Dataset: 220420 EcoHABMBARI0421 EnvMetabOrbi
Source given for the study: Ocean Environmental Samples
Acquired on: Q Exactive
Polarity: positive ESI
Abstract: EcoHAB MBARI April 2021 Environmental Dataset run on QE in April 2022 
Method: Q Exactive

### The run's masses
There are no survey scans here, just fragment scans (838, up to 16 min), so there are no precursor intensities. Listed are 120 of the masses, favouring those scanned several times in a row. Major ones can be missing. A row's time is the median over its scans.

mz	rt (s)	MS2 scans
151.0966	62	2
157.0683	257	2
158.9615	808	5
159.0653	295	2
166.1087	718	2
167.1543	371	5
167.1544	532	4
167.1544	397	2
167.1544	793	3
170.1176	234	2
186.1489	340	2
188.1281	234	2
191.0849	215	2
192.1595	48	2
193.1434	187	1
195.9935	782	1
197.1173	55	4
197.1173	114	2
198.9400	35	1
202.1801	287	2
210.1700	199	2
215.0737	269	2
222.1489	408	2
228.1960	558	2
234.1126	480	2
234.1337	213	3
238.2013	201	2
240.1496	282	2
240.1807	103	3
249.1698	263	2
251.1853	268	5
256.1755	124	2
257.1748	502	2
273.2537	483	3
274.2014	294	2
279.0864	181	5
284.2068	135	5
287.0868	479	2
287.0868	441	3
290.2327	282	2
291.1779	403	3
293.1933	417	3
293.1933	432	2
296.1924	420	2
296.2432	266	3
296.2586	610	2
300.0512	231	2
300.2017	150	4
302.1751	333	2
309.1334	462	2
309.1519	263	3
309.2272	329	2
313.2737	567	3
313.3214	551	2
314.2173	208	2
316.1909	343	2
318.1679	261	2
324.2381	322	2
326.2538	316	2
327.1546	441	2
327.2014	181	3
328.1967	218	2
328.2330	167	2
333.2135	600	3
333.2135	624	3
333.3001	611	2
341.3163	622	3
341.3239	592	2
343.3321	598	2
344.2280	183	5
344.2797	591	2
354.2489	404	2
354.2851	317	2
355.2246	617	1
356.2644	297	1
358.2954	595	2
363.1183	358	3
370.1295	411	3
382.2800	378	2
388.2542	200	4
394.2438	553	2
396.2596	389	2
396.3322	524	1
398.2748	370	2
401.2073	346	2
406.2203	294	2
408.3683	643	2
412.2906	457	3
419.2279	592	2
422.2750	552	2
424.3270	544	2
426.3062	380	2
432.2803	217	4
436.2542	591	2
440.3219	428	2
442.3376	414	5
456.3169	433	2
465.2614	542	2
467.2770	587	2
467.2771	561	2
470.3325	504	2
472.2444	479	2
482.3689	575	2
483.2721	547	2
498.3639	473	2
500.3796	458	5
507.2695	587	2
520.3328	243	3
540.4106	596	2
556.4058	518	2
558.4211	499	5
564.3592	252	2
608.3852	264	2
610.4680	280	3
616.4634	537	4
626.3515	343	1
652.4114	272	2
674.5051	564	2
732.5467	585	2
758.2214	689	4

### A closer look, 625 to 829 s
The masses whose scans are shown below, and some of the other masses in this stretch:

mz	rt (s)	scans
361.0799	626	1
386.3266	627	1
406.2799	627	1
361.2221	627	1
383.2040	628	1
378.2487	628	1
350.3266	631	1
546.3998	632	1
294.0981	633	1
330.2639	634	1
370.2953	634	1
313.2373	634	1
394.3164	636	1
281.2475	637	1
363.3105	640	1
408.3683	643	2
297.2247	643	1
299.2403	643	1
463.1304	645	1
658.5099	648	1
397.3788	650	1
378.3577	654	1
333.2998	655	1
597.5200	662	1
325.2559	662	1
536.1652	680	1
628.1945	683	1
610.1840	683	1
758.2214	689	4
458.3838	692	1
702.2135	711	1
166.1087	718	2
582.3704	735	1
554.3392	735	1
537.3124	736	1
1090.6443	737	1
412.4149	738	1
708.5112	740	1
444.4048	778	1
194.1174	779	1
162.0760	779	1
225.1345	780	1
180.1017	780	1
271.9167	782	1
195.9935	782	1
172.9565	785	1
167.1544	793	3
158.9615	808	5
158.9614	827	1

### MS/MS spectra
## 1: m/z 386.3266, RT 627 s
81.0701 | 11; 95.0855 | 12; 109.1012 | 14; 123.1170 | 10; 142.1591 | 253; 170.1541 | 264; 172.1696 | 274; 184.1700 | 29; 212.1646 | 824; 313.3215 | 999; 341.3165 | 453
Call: Best ion formula, uncertain: C22H44NO4+. This ion alone may not settle the call. Confidence 0.66.
Peak assignments:
  142.1591: C9H20N+
  170.1541: C10H20NO+
  172.1696: C10H22NO+
  212.1646: C12H22NO2+

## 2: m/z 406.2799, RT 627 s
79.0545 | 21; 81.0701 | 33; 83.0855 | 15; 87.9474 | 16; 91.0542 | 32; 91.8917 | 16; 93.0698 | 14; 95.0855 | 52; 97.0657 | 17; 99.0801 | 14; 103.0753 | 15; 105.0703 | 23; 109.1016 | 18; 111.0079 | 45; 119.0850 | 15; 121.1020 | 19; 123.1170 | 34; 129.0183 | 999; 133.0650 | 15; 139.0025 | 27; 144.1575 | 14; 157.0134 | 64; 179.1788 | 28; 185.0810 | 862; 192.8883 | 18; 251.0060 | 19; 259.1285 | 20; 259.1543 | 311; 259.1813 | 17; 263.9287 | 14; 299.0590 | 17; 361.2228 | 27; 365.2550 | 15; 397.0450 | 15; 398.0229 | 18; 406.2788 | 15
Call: Likely formula C20H36O7 ([M+NH4]+, ion C20H40NO7+). Confidence 0.98. Likely class: Carboxylic acids and derivatives.
Peak assignments:
  95.0855: C7H11+
  111.0079: C5H3O3+
  129.0183: C5H5O4+
  157.0134: C6H5O5+
  185.0810: C9H13O4+
  259.1543: C13H23O5+
  406.2788: C20H40NO7+ (precursor)
Ranked candidates for C20H36O7 [M+NH4]+:
  CCCCCCOC(=O)C(O)(CC(=O)OCCCC)CC(=O)OCCCC, p=0.28
  CCCCCCOC(=O)CC(O)(CC(=O)OCCCC)C(=O)OCCCC (in silico), p=0.15
  tributyl 2-ethoxypropane-1,2,3-tricarboxylate, CCCCOC(=O)CC(CC(=O)OCCCC)(OCC)C(=O)OCCCC, p=0.04
  something else, p=0.53

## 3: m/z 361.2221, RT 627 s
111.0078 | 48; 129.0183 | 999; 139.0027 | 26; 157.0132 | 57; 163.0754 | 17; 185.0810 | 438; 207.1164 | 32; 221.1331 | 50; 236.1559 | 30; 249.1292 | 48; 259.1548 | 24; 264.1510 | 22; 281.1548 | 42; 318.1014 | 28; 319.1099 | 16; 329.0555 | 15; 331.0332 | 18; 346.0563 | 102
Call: Likely Tributyl citrate, CCCCOC(=O)CC(O)(CC(=O)OCCCC)C(=O)OCCCC (C18H32O7, [M+H]+). Confidence 0.80.
Peak assignments:
  111.0078: C5H3O3+
  129.0183: C5H5O4+
  157.0132: C6H5O5+
  185.0810: C9H13O4+
Ranked candidates for C18H32O7 [M+H]+:
  Tributyl citrate, CCCCOC(=O)CC(O)(CC(=O)OCCCC)C(=O)OCCCC, p=0.80
  tris(2-methylpropyl) 2-hydroxypropane-1,2,3-tricarboxylate, CC(C)COC(=O)CC(O)(CC(=O)OCC(C)C)C(=O)OCC(C)C, p=0.05
  something else, p=0.15

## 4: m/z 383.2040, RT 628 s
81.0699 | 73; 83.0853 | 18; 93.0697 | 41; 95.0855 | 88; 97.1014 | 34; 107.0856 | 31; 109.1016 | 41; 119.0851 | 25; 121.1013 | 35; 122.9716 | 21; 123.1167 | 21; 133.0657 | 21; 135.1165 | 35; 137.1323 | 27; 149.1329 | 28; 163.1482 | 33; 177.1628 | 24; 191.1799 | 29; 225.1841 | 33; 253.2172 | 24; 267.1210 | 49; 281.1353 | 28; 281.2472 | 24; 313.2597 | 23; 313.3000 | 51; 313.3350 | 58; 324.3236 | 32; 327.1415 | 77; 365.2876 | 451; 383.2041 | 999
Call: Comes out with scan 3, and together they fit one molecule, C18H32O7, as [M+H]+ there and [M+Na]+ here. So this ion is probably C18H32NaO7+.

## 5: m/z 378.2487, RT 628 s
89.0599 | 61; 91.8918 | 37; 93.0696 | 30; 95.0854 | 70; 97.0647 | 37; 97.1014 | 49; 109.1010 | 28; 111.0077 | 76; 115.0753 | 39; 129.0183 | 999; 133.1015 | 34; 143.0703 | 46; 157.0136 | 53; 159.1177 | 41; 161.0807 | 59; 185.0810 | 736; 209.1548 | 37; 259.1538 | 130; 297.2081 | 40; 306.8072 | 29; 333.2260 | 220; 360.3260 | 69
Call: Elutes with scan 3, and together they fit one molecule, C18H32O7, as [M+H]+ there and [M+NH4]+ here. [M+NH4]+ of C18H32O7; best candidate, uncertain: Tributyl citrate, CCCCOC(=O)CC(O)(CC(=O)OCCCC)C(=O)OCCCC. Confidence 0.57. Likely class: Carboxylic acids and derivatives.
Peak assignments:
  89.0599: C4H9O2+
  95.0854: C7H11+
  97.1014: C7H13+
  111.0077: C5H3O3+
  129.0183: C5H5O4+
  143.0703: C7H11O3+
  157.0136: C6H5O5+
  159.1177: C12H15+
  161.0807: C7H13O4+
  185.0810: C9H13O4+
  259.1538: C13H23O5+
Ranked candidates for C18H32O7 [M+NH4]+:
  Tributyl citrate, CCCCOC(=O)CC(O)(CC(=O)OCCCC)C(=O)OCCCC, p=0.57
  tris(2-methylpropyl) 2-hydroxypropane-1,2,3-tricarboxylate, CC(C)COC(=O)CC(O)(CC(=O)OCC(C)C)C(=O)OCC(C)C, p=0.10
  CCCCOC(=O)CC(O)(CC(=O)OCC(C)C)C(=O)OCC(C)C, p=0.04
  something else, p=0.29

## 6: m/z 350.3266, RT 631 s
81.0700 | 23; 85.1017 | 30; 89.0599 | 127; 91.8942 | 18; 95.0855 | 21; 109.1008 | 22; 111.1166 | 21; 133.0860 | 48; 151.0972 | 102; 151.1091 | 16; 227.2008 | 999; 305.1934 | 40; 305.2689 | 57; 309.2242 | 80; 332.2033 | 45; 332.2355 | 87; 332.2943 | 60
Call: Best ion formula, uncertain: C19H44NO4+. A better scan would help confirm this. Some main peaks are unassigned, so the spectrum may be mixed.

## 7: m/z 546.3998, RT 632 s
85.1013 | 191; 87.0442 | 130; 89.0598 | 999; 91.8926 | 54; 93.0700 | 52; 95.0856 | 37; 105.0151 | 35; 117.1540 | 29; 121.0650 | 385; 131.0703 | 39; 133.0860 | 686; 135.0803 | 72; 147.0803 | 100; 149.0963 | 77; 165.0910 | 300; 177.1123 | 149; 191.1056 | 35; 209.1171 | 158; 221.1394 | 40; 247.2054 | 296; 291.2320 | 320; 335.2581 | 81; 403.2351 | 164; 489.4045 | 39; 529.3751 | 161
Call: Tentatively CCCCCCCCCc1ccc(OCCOCCOCCOCCOCCOCCOCCO)cc1 or a related isomer (C29H52O8, [M+NH4]+). Confidence 0.52.
Peak assignments:
  85.1013: C6H13+
  87.0442: C4H7O2+
  93.0700: C7H9+
  121.0650: C8H9O+
  135.0803: C9H11O+
  147.0803: C10H11O+
  149.0963: C10H13O+
  165.0910: C10H13O2+
  209.1171: C12H17O3+
  247.2054: C17H27O+
  291.2320: C19H31O2+
  529.3751: C29H53O8+
Ranked candidates for C29H52O8 [M+NH4]+:
  CCCCCCCCCc1ccc(OCCOCCOCCOCCOCCOCCOCCO)cc1, p=0.22
  CCCCCCC(C)(C)c1ccc(OCCOCCOCCOCCOCCOCCOCCO)cc1, p=0.18
  something else, p=0.60

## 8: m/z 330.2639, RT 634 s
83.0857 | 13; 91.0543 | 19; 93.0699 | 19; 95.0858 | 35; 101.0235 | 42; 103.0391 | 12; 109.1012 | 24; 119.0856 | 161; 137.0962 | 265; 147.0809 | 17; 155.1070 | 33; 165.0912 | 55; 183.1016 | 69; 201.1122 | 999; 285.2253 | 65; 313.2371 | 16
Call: Composition C18H36NO4+; not identified further. Confidence 1.00.
Peak assignments:
  101.0235: C4H5O3+
  119.0856: C9H11+
  137.0962: C9H13O+
  165.0912: C10H13O2+
  201.1122: C10H17O4+

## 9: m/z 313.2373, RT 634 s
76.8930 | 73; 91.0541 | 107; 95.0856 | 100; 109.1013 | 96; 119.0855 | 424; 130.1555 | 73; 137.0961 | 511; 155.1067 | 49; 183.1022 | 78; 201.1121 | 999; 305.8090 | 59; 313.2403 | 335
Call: Likely formula C18H32O4 ([M+H]+, ion C18H33O4+). Confidence 0.95.
Peak assignments:
  91.0541: C7H7+
  95.0856: C7H11+
  109.1013: C8H13+
  119.0855: C9H11+
  137.0961: C9H13O+
  155.1067: C9H15O2+
  183.1022: C10H15O3+
  201.1121: C10H17O4+
  313.2403: C18H33O4+ (precursor)

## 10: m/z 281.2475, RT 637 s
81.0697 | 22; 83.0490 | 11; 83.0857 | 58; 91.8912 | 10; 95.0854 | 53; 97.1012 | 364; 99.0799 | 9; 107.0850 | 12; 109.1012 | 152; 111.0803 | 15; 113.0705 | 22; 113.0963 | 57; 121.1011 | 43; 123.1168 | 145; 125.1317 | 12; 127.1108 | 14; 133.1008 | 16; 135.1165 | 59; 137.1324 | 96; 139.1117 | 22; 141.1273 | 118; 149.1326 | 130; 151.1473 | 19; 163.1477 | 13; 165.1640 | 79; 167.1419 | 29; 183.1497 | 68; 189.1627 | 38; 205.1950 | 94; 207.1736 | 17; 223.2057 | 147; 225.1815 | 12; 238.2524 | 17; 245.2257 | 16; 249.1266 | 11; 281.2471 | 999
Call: Composition C18H33O2+; not identified further. Confidence 0.99.
Peak assignments:
  81.0697: C6H9+
  83.0857: C6H11+
  95.0854: C7H11+
  97.1012: C7H13+
  109.1012: C8H13+
  111.0803: C7H11O+
  113.0963: C7H13O+
  121.1011: C9H13+
  123.1168: C9H15+
  133.1008: C10H13+
  135.1165: C10H15+
  137.1324: C10H17+
  139.1117: C9H15O+
  141.1273: C9H17O+
  149.1326: C11H17+
  151.1473: C11H19+
  165.1640: C12H21+
  205.1950: C15H25+
  207.1736: C14H23O+
  223.2057: C15H27O+
  245.2257: C18H29+
  281.2471: C18H33O2+ (precursor)

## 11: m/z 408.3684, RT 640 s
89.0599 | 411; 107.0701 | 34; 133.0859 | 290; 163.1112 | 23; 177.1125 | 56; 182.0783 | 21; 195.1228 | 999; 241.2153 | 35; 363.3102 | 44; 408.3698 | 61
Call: Likely formula C22H46O5 ([M+NH4]+, ion C22H50NO5+). Confidence 0.84.
Peak assignments:
  195.1228: C8H19O5+
  363.3102: C20H43O5+
  408.3698: C22H50NO5+ (precursor)
Ranked candidates for C22H46O5 [M+NH4]+:
  2-[2-[2-(2-tetradecoxyethoxy)ethoxy]ethoxy]ethanol, CCCCCCCCCCCCCCOCCOCCOCCOCCO, p=0.30
  CCCCCCCCCCCCC(C)OCCOCCOCCOCCO (in silico), p=0.03
  something else, p=0.67

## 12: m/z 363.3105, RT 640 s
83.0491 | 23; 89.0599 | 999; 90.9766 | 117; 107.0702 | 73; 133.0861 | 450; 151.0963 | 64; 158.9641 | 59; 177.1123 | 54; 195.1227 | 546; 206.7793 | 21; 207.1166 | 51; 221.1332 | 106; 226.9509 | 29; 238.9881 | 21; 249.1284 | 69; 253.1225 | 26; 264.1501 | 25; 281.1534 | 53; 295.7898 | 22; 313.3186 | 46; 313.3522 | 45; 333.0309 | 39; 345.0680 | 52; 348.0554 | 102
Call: Likely formula C20H42O5 ([M+H]+, ion C20H43O5+). Confidence 0.95. Likely class: Organooxygen compounds.
Peak assignments:
  107.0702: C4H11O3+
  151.0963: C6H15O4+
  195.1227: C8H19O5+

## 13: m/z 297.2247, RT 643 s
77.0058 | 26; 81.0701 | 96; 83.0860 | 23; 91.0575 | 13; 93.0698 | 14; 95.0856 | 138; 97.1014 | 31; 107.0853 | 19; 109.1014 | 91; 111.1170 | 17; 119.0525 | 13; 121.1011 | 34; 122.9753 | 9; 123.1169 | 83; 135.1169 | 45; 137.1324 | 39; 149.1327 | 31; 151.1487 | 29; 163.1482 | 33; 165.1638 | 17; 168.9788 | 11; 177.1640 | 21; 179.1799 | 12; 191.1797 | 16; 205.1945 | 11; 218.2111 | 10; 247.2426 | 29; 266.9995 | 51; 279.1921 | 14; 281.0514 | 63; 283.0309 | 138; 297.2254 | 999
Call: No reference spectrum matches. No confident formula. Low-mass fragments fit 165.1638 C12H21+, 163.1482 C12H19+, 151.1487 C11H19+, 149.1327 C11H17+, 137.1324 C10H17+, 135.1169 C10H15+, 123.1169 C9H15+, 121.1011 C9H13+, 111.1170 C8H15+, 109.1014 C8H13+, 107.0853 C8H11+, 97.1014 C7H13+, 95.0856 C7H11+, 93.0698 C7H9+, 83.0860 C6H11+, 81.0701 C6H9+.

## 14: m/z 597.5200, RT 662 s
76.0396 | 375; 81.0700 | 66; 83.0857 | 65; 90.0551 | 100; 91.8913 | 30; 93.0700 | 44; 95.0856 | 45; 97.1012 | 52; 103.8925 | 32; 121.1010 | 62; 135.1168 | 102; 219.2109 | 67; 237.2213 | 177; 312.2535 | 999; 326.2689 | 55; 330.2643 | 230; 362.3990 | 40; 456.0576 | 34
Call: Composition C35H69N2O5+; not identified further. Confidence 0.99.
Peak assignments:
  76.0396: C2H6NO2+
  81.0700: C6H9+
  83.0857: C6H11+
  90.0551: C3H8NO2+
  93.0700: C7H9+
  95.0856: C7H11+
  97.1012: C7H13+
  121.1010: C9H13+
  135.1168: C10H15+
  219.2109: C16H27+
  237.2213: C16H29O+
  312.2535: C18H34NO3+
  326.2689: C19H36NO3+
  330.2643: C18H36NO4+

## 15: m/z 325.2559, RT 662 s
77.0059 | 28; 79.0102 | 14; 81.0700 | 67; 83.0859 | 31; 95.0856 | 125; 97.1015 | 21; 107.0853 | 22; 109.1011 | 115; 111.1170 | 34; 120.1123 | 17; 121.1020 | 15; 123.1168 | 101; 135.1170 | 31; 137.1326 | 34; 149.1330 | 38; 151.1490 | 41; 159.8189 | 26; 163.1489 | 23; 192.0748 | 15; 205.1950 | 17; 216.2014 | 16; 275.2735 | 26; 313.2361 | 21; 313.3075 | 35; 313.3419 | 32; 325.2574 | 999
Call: Best ion formula, uncertain: C20H37OS+. Confidence 0.53.
Peak assignments:
  77.0059: C2H5OS+
  81.0700: C6H9+
  83.0859: C6H11+
  95.0856: C7H11+
  97.1015: C7H13+
  107.0853: C8H11+
  109.1011: C8H13+
  111.1170: C8H15+
  121.1020: C9H13+
  123.1168: C9H15+
  135.1170: C10H15+
  137.1326: C10H17+
  149.1330: C11H17+
  151.1490: C11H19+
  163.1489: C12H19+
  205.1950: C15H25+
  275.2735: C20H35+
  325.2574: C20H37OS+ (precursor)

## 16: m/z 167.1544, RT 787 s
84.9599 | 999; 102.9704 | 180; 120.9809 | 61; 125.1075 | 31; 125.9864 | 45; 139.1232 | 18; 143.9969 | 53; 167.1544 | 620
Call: Best ion formula, uncertain: C10H19N2+. This spectrum alone may not be enough to confirm it. Some main peaks are unassigned, so the spectrum may be mixed.

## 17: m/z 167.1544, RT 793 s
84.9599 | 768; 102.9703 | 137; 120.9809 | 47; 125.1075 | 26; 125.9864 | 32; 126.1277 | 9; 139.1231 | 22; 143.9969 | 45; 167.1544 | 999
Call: Best ion formula, uncertain: C10H19N2+. This spectrum alone may not be enough to confirm it.

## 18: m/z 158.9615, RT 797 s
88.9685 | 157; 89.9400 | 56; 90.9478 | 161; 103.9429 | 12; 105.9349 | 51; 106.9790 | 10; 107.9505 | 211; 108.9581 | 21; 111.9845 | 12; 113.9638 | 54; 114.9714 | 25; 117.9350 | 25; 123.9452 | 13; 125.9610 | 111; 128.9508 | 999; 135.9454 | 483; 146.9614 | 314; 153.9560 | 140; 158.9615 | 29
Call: Likely salt cluster ion. Confidence 0.80.

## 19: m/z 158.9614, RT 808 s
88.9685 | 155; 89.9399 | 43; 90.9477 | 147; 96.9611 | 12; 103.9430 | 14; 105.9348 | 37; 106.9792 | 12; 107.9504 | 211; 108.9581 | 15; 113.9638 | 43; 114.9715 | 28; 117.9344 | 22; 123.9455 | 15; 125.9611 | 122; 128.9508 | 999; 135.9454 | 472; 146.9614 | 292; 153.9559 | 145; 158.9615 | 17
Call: Likely salt cluster ion. Confidence 0.80.

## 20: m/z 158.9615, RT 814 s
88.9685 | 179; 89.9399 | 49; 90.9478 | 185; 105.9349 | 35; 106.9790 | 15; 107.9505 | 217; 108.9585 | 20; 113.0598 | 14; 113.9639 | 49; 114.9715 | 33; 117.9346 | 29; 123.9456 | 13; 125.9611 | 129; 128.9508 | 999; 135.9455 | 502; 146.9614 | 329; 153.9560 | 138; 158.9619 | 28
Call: Likely salt cluster ion. Confidence 0.80.

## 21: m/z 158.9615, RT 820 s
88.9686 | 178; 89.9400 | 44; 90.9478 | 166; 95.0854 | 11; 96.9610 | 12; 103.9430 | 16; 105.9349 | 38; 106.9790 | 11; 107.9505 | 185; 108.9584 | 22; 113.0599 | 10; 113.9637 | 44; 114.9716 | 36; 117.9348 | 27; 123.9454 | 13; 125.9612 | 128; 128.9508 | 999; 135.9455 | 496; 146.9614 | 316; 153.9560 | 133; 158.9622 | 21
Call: Likely salt cluster ion. Confidence 0.80.

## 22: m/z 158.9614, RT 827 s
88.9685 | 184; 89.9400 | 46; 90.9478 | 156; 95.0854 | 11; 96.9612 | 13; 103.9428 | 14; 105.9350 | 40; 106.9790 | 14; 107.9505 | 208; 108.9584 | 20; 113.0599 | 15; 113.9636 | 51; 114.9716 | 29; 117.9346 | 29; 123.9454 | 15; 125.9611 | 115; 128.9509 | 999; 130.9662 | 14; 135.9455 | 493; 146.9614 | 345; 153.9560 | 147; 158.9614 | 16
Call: Likely salt cluster ion. Confidence 0.80.

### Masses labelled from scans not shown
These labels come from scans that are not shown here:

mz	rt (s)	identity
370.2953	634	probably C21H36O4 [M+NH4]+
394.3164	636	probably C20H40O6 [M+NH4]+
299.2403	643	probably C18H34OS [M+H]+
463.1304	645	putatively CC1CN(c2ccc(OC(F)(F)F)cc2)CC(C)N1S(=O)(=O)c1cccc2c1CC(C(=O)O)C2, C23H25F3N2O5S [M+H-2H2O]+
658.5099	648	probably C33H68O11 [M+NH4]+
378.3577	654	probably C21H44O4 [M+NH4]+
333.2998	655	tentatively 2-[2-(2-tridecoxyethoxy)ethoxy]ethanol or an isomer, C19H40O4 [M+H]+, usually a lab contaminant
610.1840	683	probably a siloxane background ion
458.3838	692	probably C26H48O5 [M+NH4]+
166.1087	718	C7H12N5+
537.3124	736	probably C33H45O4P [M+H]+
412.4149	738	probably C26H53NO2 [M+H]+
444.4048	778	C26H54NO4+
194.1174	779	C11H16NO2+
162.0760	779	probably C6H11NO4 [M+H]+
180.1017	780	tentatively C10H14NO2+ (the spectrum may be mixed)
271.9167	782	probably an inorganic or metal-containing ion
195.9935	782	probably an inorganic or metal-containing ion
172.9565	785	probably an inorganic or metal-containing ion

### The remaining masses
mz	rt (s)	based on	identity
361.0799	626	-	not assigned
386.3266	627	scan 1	tentatively C22H44NO4+
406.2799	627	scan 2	probably C20H36O7 [M+NH4]+
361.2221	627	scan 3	likely Tributyl citrate, C18H32O7 [M+H]+, usually a lab contaminant
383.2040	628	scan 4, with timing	probably [M+Na]+ of the molecule that gives 361.2221 (likely Tributyl citrate), usually a lab contaminant
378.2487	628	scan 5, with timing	probably [M+NH4]+ of the molecule that gives 361.2221 (likely Tributyl citrate), usually a lab contaminant
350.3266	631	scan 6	tentatively C19H44NO4+ (the spectrum may be mixed)
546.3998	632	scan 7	tentatively CCCCCCCCCc1ccc(OCCOCCOCCOCCOCCOCCOCCO)cc1 or an isomer, C29H52O8 [M+NH4]+, usually a lab contaminant
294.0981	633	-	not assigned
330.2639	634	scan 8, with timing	probably [M+NH4]+ of the molecule that gives 313.2373 (C18H32O4)
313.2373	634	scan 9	probably C18H32O4 [M+H]+
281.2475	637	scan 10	C18H33O2+
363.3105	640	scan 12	probably C20H42O5 [M+H]+
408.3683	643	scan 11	probably C22H46O5 [M+NH4]+
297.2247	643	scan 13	not assigned
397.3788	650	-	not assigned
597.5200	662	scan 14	C35H69N2O5+
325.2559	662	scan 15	tentatively C20H37OS+
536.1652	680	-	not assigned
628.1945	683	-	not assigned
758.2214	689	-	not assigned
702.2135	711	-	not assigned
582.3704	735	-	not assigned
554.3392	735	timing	probably [M+NH4]+ of the molecule that gives 537.3124 (C33H45O4P)
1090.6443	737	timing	probably [2M+NH4]+ of the molecule that gives 537.3124 (C33H45O4P)
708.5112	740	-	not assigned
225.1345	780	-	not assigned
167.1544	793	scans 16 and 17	tentatively C10H19N2+ (the spectrum may be mixed)
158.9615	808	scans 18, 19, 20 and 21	probably a salt cluster ion
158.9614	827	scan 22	probably a salt cluster ion

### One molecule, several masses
- At 627 s, 3 masses probably come from one molecule, likely Tributyl citrate (C18H32O7), usually a lab contaminant: 361.2221 [M+H]+, 383.2040 [M+Na]+ and 378.2487 [M+NH4]+.
- At 634 s, 2 masses probably come from one molecule, C18H32O4: 313.2373 [M+H]+ and 330.2639 [M+NH4]+.
- At 736 s, 3 masses probably come from one molecule, C33H45O4P: 537.3124 [M+H]+, 554.3392 [M+NH4]+ and 1090.6443 [2M+NH4]+.